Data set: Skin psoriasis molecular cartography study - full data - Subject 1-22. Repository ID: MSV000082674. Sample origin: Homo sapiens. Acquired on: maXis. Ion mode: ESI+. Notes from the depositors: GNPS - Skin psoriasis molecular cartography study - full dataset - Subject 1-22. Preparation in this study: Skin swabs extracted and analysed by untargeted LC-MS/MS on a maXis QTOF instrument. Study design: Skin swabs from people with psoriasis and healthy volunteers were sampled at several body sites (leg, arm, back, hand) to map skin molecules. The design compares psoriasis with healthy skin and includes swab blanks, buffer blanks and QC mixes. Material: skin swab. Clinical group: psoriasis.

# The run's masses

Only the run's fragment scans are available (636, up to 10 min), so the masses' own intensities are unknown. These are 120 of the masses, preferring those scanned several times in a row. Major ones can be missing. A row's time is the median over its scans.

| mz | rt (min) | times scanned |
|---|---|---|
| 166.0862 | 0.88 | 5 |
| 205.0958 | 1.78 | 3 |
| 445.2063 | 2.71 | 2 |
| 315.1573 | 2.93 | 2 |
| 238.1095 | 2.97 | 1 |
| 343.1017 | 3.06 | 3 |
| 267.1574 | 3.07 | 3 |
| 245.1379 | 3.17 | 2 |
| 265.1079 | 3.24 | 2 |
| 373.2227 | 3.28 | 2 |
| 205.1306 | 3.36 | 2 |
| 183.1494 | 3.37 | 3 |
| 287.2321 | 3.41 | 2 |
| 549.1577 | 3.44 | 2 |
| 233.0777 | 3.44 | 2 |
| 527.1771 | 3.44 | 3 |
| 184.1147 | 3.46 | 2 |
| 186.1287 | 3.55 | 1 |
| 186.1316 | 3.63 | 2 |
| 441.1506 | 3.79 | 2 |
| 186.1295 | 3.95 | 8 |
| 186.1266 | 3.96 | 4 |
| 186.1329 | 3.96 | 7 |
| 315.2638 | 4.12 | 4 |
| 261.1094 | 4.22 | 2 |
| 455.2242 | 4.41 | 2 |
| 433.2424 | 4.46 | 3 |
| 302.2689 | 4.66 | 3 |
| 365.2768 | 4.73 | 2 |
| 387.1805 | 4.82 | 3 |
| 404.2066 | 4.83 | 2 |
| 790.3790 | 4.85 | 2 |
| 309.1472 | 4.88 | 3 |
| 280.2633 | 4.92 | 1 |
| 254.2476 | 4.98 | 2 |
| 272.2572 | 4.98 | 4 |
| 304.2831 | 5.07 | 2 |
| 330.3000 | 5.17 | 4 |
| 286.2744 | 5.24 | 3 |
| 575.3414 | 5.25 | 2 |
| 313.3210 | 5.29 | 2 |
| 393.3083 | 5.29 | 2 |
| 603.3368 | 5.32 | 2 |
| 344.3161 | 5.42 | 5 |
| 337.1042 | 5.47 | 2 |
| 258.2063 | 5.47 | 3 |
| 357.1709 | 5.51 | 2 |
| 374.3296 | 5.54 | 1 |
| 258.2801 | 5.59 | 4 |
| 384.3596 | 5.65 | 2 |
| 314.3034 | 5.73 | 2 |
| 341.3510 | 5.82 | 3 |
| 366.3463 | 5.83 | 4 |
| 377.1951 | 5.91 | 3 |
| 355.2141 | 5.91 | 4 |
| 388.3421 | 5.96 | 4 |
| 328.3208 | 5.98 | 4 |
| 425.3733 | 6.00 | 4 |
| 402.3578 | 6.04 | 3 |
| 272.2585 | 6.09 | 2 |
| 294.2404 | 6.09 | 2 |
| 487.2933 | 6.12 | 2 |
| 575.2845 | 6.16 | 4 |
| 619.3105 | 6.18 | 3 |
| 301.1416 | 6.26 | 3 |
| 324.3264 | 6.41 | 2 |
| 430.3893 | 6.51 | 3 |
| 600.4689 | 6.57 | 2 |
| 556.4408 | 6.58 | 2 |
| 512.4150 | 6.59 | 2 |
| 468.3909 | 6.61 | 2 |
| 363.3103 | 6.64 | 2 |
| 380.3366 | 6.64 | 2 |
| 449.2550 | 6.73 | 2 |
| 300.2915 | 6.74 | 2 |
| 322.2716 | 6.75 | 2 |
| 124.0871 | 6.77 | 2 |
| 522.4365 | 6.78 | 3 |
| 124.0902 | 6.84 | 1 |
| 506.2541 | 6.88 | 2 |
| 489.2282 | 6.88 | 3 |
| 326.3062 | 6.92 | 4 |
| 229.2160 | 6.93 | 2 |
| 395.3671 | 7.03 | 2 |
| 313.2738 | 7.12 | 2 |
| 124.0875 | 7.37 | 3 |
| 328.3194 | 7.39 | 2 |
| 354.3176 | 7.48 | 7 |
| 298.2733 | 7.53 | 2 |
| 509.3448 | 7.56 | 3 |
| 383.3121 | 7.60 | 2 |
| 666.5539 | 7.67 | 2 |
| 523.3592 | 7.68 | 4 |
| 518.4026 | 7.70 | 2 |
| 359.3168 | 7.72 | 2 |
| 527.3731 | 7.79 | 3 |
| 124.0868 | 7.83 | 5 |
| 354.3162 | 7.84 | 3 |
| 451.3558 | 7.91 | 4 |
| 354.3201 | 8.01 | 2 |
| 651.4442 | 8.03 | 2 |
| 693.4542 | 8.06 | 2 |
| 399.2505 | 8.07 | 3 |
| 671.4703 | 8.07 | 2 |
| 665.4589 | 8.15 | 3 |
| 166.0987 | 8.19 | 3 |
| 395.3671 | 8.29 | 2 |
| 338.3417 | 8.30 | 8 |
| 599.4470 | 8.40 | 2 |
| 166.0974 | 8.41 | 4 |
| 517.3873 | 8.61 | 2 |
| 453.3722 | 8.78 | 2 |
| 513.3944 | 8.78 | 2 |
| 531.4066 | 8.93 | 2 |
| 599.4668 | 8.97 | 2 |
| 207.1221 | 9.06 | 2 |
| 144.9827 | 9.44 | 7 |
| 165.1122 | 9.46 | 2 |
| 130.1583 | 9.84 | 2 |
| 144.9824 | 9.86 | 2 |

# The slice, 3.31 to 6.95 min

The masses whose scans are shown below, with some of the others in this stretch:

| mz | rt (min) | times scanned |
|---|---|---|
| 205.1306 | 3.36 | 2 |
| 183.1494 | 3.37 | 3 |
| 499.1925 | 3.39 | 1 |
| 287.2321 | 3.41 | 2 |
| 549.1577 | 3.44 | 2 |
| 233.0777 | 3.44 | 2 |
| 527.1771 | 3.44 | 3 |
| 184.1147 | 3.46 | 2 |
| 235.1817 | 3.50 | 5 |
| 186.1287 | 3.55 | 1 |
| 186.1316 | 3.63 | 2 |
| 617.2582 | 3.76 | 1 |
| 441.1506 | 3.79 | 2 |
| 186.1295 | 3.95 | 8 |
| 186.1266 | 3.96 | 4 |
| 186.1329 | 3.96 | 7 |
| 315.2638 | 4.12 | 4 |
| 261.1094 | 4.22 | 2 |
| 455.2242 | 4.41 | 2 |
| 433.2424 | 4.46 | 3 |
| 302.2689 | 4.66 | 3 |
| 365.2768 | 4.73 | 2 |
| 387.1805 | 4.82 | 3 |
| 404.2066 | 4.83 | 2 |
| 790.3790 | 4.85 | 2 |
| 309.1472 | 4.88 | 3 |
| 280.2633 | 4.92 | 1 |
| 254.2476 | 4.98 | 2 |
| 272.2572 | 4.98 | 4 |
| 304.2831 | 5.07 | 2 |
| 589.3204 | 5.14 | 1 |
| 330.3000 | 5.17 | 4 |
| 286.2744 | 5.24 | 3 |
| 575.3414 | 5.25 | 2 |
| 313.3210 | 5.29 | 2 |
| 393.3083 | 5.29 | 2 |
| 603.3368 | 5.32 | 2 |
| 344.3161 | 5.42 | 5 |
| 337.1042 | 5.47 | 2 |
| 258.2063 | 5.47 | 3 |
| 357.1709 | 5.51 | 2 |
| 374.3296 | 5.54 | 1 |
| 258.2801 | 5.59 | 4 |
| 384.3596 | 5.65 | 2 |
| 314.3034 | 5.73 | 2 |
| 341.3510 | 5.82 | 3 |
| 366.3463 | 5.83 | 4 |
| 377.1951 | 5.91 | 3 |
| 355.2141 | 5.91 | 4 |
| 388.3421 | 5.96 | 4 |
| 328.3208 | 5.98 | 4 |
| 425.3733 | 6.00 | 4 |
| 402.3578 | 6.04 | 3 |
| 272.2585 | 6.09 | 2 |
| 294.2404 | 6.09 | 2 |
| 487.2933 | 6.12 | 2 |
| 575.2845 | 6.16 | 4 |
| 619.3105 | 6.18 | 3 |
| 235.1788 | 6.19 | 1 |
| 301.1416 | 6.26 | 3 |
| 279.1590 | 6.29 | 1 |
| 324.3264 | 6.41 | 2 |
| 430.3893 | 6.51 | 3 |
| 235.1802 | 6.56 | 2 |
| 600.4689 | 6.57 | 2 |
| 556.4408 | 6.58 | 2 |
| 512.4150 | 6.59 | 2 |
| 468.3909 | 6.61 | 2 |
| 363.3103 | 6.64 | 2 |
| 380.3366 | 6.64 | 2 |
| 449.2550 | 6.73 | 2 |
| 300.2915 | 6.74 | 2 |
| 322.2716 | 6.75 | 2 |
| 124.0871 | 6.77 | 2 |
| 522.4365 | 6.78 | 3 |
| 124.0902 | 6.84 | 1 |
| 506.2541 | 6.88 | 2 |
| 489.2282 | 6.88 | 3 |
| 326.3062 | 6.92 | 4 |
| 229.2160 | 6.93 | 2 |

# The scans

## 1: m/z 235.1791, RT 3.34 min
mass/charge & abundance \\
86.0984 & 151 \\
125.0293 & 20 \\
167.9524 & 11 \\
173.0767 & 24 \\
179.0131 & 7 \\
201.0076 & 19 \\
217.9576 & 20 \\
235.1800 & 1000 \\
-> Ion formula probably C14H23N2O+.

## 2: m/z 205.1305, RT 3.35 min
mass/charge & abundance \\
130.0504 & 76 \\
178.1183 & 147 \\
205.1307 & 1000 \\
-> The ion is C10H18N2NaO+. A better scan would help confirm this.

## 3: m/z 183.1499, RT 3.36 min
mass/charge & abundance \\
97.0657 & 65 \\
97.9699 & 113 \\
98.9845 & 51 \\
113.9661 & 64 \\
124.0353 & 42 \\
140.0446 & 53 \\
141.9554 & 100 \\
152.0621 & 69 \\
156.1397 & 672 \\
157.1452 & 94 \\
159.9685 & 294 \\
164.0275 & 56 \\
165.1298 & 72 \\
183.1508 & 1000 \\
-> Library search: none. No formula scored well. Losses from the precursor: HCN to 156.1397. By mass alone: 97.0657 C6H9O+.

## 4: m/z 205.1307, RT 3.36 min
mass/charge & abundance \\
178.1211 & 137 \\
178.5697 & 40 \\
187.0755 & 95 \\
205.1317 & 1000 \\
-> The ion is C10H18N2NaO+. A better scan would help confirm this.

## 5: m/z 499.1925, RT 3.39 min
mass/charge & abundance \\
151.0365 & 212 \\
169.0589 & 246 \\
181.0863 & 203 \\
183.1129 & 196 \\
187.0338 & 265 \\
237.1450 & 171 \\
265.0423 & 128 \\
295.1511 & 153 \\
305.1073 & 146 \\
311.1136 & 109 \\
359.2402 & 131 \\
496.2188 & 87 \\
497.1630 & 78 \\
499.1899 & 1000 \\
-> The ion is C25H32NaO9+. This ion alone may not settle the call.

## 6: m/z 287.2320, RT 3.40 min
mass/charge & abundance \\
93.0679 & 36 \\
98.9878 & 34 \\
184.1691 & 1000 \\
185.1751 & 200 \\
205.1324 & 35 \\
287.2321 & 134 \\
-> Likely formula C15H30N2O3 ([M+H]+, ion C15H31N2O3+). Class: Carboxylic acids and derivatives.
Possible structures for C15H30N2O3 [M+H]+ (probability): carboxymethyl-dimethyl-[3-(octanoylamino)propyl]azanium, CCCCCCCC(=O)NCCC[N+](C)(C)CC(=O)[O-], p=46%; something else, p=54%

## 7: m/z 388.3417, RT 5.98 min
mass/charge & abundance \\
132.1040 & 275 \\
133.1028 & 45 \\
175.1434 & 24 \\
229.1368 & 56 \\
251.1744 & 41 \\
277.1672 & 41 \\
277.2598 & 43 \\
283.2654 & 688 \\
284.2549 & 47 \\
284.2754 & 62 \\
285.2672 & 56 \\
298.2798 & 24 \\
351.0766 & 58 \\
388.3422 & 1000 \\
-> Ion formula probably C22H46NO4+. A better scan would help confirm this.

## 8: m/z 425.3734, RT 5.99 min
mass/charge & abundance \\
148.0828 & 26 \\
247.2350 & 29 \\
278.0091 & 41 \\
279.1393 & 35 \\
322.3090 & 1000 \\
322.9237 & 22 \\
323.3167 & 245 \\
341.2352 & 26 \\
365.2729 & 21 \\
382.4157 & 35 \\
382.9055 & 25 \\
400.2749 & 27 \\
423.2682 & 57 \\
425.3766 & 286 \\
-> [M+H]+ of C25H48N2O3; a weak lead is CCCCCCCCC=CCCCCCCCC(=O)NCCC[N+](C)(C)CC(=O)[O-] or something close to it. A better scan would help confirm this.

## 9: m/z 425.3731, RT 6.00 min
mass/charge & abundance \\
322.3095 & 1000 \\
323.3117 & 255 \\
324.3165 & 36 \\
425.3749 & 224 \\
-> [M+H]+ of C25H48N2O3; a weak lead is CCCCCCCCC=CCCCCCCCC(=O)NCCC[N+](C)(C)CC(=O)[O-] or something close to it.

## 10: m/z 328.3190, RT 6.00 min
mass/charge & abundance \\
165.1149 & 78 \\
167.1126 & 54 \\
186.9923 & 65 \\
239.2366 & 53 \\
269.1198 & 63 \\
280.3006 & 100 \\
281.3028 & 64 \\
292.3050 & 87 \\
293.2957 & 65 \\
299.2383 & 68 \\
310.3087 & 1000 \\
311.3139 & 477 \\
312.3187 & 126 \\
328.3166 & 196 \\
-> Ion formula probably C20H42NO2+.
Possible structures for C20H41NO2 [M+H]+ (probability): N,N-Dimethylsphingosine, CCCCCCCCCCCCCC=CC(O)C(CO)N(C)C, p=11%; 2-(methylamino)nonadec-4-ene-1,3-diol, CCCCCCCCCCCCCCC=CC(O)C(CO)NC, p=4%; something else, p=85%

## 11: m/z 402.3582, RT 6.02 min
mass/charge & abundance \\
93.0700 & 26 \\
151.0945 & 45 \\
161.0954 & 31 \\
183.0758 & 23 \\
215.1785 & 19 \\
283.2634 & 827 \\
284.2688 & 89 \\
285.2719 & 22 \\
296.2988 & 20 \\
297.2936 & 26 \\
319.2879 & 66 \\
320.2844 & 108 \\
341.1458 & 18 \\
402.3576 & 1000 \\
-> Ion formula probably C23H48NO4+. A better scan would help confirm this.

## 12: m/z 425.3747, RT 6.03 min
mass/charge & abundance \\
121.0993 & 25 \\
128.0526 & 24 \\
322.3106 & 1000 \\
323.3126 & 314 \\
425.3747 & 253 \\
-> [M+H]+ of C25H48N2O3; a weak lead is CCCCCCCCC=CCCCCCCCC(=O)NCCC[N+](C)(C)CC(=O)[O-] or something close to it.

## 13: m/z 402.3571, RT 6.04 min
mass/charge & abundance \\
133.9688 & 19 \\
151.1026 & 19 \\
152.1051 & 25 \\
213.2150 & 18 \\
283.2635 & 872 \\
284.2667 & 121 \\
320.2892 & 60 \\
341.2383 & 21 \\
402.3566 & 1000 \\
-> Ion formula probably C23H48NO4+. A better scan would help confirm this.

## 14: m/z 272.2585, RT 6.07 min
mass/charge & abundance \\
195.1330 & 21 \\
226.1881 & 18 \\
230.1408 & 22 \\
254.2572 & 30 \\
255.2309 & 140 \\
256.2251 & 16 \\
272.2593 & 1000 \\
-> Likely formula C16H33NO2 ([M+H]+, ion C16H34NO2+).

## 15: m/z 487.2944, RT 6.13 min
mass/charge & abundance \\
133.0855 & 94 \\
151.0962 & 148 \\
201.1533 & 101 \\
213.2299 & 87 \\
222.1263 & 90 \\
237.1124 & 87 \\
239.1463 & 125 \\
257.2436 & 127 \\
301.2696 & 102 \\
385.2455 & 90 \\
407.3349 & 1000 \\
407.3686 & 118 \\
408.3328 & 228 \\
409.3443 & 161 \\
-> Ion formula probably C22H47O9S+. A better scan would help confirm this.
Possible structures for C22H46O9S [M+H]+ (probability): C12-alkyl-5-ethoxy-sulfate, CCCCCCCCCCCCOCCOCCOCCOCCOCCOS(=O)(=O)O, p=27%; something else, p=73%

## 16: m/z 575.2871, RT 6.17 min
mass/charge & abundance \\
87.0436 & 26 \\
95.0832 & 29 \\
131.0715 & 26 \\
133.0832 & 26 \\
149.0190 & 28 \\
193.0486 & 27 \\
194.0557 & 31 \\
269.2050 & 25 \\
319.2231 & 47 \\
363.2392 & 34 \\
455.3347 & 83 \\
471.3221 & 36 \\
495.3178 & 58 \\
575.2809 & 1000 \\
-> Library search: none. No formula scored well. Losses from the precursor: HPO3 to 495.3178. By mass alone: 87.0436 C4H7O2+.

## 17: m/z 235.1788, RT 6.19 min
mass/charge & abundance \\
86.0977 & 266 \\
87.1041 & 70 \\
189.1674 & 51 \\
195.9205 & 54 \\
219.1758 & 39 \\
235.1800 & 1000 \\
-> Ion formula probably C14H23N2O+. A better scan would help confirm this.

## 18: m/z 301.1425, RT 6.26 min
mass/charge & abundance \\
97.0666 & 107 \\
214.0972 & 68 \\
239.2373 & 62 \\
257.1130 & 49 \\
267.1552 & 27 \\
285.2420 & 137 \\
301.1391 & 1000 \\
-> Ion formula probably C16H22NaO4+. A better scan would help confirm this.

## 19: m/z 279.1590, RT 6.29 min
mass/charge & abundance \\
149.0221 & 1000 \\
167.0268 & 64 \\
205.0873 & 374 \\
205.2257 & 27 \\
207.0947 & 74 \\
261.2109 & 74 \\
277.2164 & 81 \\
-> [M+H]+ of C16H22O4; a weak lead is Dibutyl phthalate, CCCCOC(=O)c1ccccc1C(=O)OCCCC or something close to it. Class: Benzene and substituted derivatives.

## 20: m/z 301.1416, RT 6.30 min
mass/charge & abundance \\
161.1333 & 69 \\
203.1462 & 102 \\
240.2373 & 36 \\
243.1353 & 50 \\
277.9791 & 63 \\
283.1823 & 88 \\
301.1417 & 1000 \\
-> Comes out with scan 19, and together they fit one molecule, C16H22O4, as [M+H]+ there and [M+Na]+ here. That would make the ion C16H22NaO4+.

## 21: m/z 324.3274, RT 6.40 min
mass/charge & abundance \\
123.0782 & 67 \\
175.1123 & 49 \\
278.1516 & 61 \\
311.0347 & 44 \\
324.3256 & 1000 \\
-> Ion formula probably C21H42NO+. Possibly formed in the source.

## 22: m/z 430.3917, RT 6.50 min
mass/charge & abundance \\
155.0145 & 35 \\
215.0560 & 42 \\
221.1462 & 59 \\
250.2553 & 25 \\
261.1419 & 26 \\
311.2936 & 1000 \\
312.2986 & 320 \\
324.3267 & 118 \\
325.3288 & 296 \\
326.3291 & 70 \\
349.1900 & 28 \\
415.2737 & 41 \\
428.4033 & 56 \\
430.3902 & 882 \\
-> Ion formula probably C25H52NO4+. A better scan would help confirm this.

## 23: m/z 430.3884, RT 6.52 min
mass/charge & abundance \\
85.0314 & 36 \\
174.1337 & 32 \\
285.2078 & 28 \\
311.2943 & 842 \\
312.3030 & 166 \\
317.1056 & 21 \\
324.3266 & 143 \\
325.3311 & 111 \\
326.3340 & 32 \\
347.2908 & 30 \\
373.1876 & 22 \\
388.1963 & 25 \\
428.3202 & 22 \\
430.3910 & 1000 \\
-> [M]+ of C25H52NO4; a weak lead is bis(2-hydroxyethyl)-methyl-(2-octadecanoyloxyethyl)azanium, CCCCCCCCCCCCCCCCCC(=O)OCC[N+](C)(CCO)CCO or something close to it.

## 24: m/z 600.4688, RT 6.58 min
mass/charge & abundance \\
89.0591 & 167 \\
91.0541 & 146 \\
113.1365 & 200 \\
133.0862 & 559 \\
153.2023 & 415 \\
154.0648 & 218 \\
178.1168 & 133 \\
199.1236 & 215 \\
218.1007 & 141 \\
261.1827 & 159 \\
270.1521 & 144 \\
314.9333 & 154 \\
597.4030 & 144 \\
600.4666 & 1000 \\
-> Fragments: 154.0648 C11H8N+, 133.0862 C6H13O3+, 89.0591 C4H9O2+. Ion formula probably C30H66NO10+.

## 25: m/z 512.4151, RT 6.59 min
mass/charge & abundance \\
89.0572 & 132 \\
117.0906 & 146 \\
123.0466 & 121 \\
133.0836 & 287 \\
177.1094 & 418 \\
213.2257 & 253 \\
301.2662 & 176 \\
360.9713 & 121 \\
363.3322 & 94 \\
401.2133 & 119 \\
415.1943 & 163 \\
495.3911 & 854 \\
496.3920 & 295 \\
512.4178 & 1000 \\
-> Assigned ions: 495.3911 C26H55O8+, 117.0906 C6H13O2+. Likely formula C26H54O8 ([M+NH4]+, ion C26H58NO8+).

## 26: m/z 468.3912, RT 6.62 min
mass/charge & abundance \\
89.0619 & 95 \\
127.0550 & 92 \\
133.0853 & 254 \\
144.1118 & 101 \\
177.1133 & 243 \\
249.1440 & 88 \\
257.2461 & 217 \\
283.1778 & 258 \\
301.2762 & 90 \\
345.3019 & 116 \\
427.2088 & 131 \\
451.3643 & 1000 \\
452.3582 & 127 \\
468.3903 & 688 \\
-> Likely formula C24H50O7 ([M+NH4]+, ion C24H54NO7+). A better scan would help confirm this.
Possible structures for C24H50O7 [M+NH4]+ (probability): Hexaethylene glycol monododecyl ether, CCCCCCCCCCCCOCCOCCOCCOCCOCCOCCO, p=24%; something else, p=76%

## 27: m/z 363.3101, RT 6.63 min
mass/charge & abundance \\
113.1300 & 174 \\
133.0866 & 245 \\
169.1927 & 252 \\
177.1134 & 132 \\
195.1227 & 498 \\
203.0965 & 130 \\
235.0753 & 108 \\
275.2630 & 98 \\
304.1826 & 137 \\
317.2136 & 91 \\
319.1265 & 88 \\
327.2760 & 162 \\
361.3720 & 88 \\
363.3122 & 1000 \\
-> Likely 3,6,9,12-Tetraoxatetracosan-1-ol, CCCCCCCCCCCCOCCOCCOCCOCCO or a close isomer (C20H42O5, [M+H]+).

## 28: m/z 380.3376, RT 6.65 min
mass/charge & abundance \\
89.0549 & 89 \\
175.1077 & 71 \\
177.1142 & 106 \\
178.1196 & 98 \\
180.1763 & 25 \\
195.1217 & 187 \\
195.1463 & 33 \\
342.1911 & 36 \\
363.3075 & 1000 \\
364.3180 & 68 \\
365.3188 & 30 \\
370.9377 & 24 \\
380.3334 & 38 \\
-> Comes out with scan 27, and the two masses fit one molecule, C20H42O5, as [M+H]+ there and [M+NH4]+ here. Likely 3,6,9,12-Tetraoxatetracosan-1-ol, CCCCCCCCCCCCOCCOCCOCCOCCO or a close isomer (C20H42O5, [M+NH4]+). Class: Organooxygen compounds.

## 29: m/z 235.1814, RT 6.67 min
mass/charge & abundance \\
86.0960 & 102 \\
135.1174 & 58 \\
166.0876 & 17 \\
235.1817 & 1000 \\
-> Likely formula C14H22N2O ([M+H]+, ion C14H23N2O+).

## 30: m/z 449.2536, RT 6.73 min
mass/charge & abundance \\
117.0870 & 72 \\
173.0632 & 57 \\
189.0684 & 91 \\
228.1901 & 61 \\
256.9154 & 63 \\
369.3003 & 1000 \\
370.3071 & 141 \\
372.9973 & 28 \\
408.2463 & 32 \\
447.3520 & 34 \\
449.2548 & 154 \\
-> The ion is C20H42NaO7S+. A better scan would help confirm this.

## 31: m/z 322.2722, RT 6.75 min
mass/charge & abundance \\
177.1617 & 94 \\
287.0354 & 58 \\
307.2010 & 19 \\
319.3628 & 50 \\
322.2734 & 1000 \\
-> Ion formula probably C20H36NO2+. A better scan would help confirm this.

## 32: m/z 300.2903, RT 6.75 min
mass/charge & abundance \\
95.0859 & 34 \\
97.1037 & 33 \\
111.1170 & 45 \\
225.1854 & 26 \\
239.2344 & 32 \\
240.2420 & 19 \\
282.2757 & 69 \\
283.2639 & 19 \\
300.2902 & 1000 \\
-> The ion is C18H38NO2+.

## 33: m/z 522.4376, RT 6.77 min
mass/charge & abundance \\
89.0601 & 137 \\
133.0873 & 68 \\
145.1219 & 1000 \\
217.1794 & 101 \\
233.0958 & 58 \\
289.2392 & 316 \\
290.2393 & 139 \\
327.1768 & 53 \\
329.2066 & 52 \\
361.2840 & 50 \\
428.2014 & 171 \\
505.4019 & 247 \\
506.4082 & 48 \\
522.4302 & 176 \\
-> Ion formula probably C28H60NO7+. A better scan would help confirm this.

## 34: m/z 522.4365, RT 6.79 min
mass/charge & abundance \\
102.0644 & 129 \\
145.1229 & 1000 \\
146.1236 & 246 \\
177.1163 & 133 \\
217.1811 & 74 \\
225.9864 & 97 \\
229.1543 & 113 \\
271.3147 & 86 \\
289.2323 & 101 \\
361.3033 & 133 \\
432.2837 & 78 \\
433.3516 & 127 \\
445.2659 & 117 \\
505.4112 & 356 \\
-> Ion formula probably C28H60NO7+. A better scan would help confirm this.

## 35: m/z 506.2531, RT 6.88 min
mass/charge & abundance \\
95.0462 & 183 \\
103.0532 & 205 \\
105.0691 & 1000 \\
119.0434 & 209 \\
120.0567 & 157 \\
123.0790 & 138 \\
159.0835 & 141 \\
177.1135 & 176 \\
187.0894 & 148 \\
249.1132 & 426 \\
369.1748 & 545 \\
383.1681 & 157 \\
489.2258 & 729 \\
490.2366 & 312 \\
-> Fragment formulas: 489.2258 C29H28F3N4+, 369.1748 C25H22FN2+, 249.1132 C15H13N4+, 120.0567 C6H6N3+, 105.0691 C8H9+, 103.0532 C8H7+. Ion formula probably C29H31F3N5+.
Possible structures for C29H30F3N5 [M+H]+ (probability): CC(Nc1cc(-c2c(-c3cccc(C(F)(F)F)c3)nc(C3CCNCC3)n2C)ccn1)c1ccccc1, p=38%; something else, p=62%

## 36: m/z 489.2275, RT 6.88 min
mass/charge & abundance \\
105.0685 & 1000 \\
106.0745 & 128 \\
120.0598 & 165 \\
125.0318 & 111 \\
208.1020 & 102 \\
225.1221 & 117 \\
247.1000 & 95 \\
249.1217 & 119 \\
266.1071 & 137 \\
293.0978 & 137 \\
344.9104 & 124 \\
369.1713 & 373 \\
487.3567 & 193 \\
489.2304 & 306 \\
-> Ion formula probably C30H33O6+. This ion alone may not settle the call.

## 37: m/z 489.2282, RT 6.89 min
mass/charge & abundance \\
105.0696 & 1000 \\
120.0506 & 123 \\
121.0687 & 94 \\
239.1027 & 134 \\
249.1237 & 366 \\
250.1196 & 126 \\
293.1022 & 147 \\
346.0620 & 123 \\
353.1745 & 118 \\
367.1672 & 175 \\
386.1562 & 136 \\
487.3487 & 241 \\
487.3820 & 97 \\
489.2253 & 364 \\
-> Ion formula probably C30H33O6+. This ion alone may not settle the call.

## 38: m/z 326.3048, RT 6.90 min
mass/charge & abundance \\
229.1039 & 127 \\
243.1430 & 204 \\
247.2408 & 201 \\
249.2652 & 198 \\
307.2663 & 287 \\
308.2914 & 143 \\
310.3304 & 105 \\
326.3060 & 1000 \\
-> The ion is C20H40NO2+.

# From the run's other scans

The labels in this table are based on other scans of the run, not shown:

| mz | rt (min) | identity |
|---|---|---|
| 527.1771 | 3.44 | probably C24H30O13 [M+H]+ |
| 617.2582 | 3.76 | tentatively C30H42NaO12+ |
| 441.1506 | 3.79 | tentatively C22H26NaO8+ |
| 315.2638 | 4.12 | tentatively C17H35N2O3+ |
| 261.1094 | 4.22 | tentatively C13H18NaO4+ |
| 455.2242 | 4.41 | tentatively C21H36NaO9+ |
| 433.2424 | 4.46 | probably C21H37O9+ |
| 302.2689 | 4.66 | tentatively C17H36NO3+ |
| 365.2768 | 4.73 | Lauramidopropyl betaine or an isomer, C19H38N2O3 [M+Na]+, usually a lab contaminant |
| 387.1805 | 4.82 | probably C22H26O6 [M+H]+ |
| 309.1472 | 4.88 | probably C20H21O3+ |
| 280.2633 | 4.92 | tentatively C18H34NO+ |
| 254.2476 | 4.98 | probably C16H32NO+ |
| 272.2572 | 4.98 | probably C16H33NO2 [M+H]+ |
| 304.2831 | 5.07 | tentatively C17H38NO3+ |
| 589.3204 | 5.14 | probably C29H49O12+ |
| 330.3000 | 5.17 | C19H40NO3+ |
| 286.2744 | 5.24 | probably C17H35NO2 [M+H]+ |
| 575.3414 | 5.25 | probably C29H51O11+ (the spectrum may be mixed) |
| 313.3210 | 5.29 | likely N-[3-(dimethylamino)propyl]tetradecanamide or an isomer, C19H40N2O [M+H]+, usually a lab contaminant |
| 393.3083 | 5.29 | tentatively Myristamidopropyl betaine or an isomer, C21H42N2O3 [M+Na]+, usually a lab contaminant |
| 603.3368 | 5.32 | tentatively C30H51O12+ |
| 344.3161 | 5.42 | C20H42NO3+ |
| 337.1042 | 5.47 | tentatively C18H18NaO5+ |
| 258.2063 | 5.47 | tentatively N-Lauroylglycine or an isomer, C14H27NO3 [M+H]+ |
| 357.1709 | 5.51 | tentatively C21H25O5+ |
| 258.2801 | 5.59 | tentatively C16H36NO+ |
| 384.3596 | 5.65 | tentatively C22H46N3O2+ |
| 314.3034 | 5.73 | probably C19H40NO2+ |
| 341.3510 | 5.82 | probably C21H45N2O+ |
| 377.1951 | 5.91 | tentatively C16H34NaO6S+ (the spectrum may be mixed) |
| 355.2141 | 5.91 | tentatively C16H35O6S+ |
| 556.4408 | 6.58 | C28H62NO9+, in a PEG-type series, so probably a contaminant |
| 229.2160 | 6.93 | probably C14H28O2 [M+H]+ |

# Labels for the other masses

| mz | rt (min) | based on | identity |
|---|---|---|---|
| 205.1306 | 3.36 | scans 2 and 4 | probably C10H18N2NaO+ |
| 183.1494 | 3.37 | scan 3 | unknown |
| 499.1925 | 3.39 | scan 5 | probably C25H32NaO9+ |
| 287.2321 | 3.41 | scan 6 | probably C15H30N2O3 [M+H]+ |
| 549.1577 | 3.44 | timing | probably [M+Na]+ of the molecule that gives 527.1771 (C24H30O13) |
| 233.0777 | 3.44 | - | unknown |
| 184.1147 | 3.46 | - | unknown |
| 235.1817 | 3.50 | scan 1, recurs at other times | tentatively C14H23N2O+ (perhaps background, or a peak's tail) |
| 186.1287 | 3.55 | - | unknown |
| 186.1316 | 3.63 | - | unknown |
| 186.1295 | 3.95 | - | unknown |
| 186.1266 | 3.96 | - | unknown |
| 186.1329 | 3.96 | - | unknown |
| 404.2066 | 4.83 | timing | probably [M+NH4]+ of the molecule that gives 387.1805 (C22H26O6) |
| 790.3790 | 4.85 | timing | probably [2M+NH4]+ of the molecule that gives 387.1805 (C22H26O6) |
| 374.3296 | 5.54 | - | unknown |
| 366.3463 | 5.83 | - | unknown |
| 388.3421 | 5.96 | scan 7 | tentatively C22H46NO4+ |
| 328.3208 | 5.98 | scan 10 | tentatively C20H42NO2+ |
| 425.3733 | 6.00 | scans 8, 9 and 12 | tentatively CCCCCCCCC=CCCCCCCCC(=O)NCCC[N+](C)(C)CC(=O)[O-] or an isomer, C25H48N2O3 [M+H]+, usually a lab contaminant |
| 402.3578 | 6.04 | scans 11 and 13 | tentatively C23H48NO4+ |
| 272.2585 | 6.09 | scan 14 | probably C16H33NO2 [M+H]+ |
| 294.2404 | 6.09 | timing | probably [M+Na]+ of the molecule that gives 272.2585 (C16H33NO2) |
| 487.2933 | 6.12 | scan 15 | tentatively C22H47O9S+ |
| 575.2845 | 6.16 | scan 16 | unknown |
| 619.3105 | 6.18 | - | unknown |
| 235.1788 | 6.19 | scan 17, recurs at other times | tentatively C14H23N2O+ (perhaps background, or a peak's tail) |
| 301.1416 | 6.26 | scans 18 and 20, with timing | probably [M+Na]+ of the molecule that gives 279.1590 (tentatively Dibutyl phthalate or an isomer), usually a lab contaminant |
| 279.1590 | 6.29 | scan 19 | tentatively Dibutyl phthalate or an isomer, C16H22O4 [M+H]+, usually a lab contaminant |
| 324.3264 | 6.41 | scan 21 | tentatively C21H42NO+ |
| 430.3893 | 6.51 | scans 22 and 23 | tentatively bis(2-hydroxyethyl)-methyl-(2-octadecanoyloxyethyl)azanium or an isomer, C25H52NO4 [M]+, usually a lab contaminant |
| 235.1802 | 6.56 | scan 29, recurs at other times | probably C14H22N2O [M+H]+ (perhaps background, or a peak's tail) |
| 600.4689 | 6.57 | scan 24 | tentatively C30H66NO10+, in a PEG-type series, so probably a contaminant |
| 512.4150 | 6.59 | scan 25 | probably C26H54O8 [M+NH4]+, in a PEG-type series, so probably a contaminant |
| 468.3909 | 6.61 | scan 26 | probably C24H50O7 [M+NH4]+, in a PEG-type series, so probably a contaminant |
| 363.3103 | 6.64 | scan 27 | likely 3,6,9,12-Tetraoxatetracosan-1-ol or an isomer, C20H42O5 [M+H]+, usually a lab contaminant |
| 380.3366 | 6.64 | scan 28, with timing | probably [M+NH4]+ of the molecule that gives 363.3103 (likely 3,6,9,12-Tetraoxatetracosan-1-ol or an isomer), usually a lab contaminant |
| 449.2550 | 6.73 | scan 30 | probably C20H42NaO7S+ |
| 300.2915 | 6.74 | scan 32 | probably C18H38NO2+ |
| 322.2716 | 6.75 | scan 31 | tentatively C20H36NO2+ |
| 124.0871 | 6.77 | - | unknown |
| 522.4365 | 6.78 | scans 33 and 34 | tentatively C28H60NO7+ |
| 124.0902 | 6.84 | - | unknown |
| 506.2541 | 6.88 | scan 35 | tentatively C29H31F3N5+ |
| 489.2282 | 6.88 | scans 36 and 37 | tentatively C30H33O6+ |
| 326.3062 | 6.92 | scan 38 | probably C20H40NO2+ |

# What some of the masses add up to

- At 3.44 min, 2 masses probably come from one molecule, C24H30O13: 527.1771 [M+H]+ and 549.1577 [M+Na]+.
- At 4.82 min, 3 masses probably come from one molecule, C22H26O6: 387.1805 [M+H]+, 404.2066 [M+NH4]+ and 790.3790 [2M+NH4]+.
- At 6.09 min, 2 masses probably come from one molecule, C16H33NO2: 272.2585 [M+H]+ and 294.2404 [M+Na]+.
- At 6.29 min, 2 masses probably come from one molecule, tentatively Dibutyl phthalate or an isomer (C16H22O4), usually a lab contaminant: 279.1590 [M+H]+ and 301.1416 [M+Na]+.
- At 6.64 min, 2 masses probably come from one molecule, likely 3,6,9,12-Tetraoxatetracosan-1-ol or an isomer (C20H42O5), usually a lab contaminant: 363.3103 [M+H]+ and 380.3366 [M+NH4]+.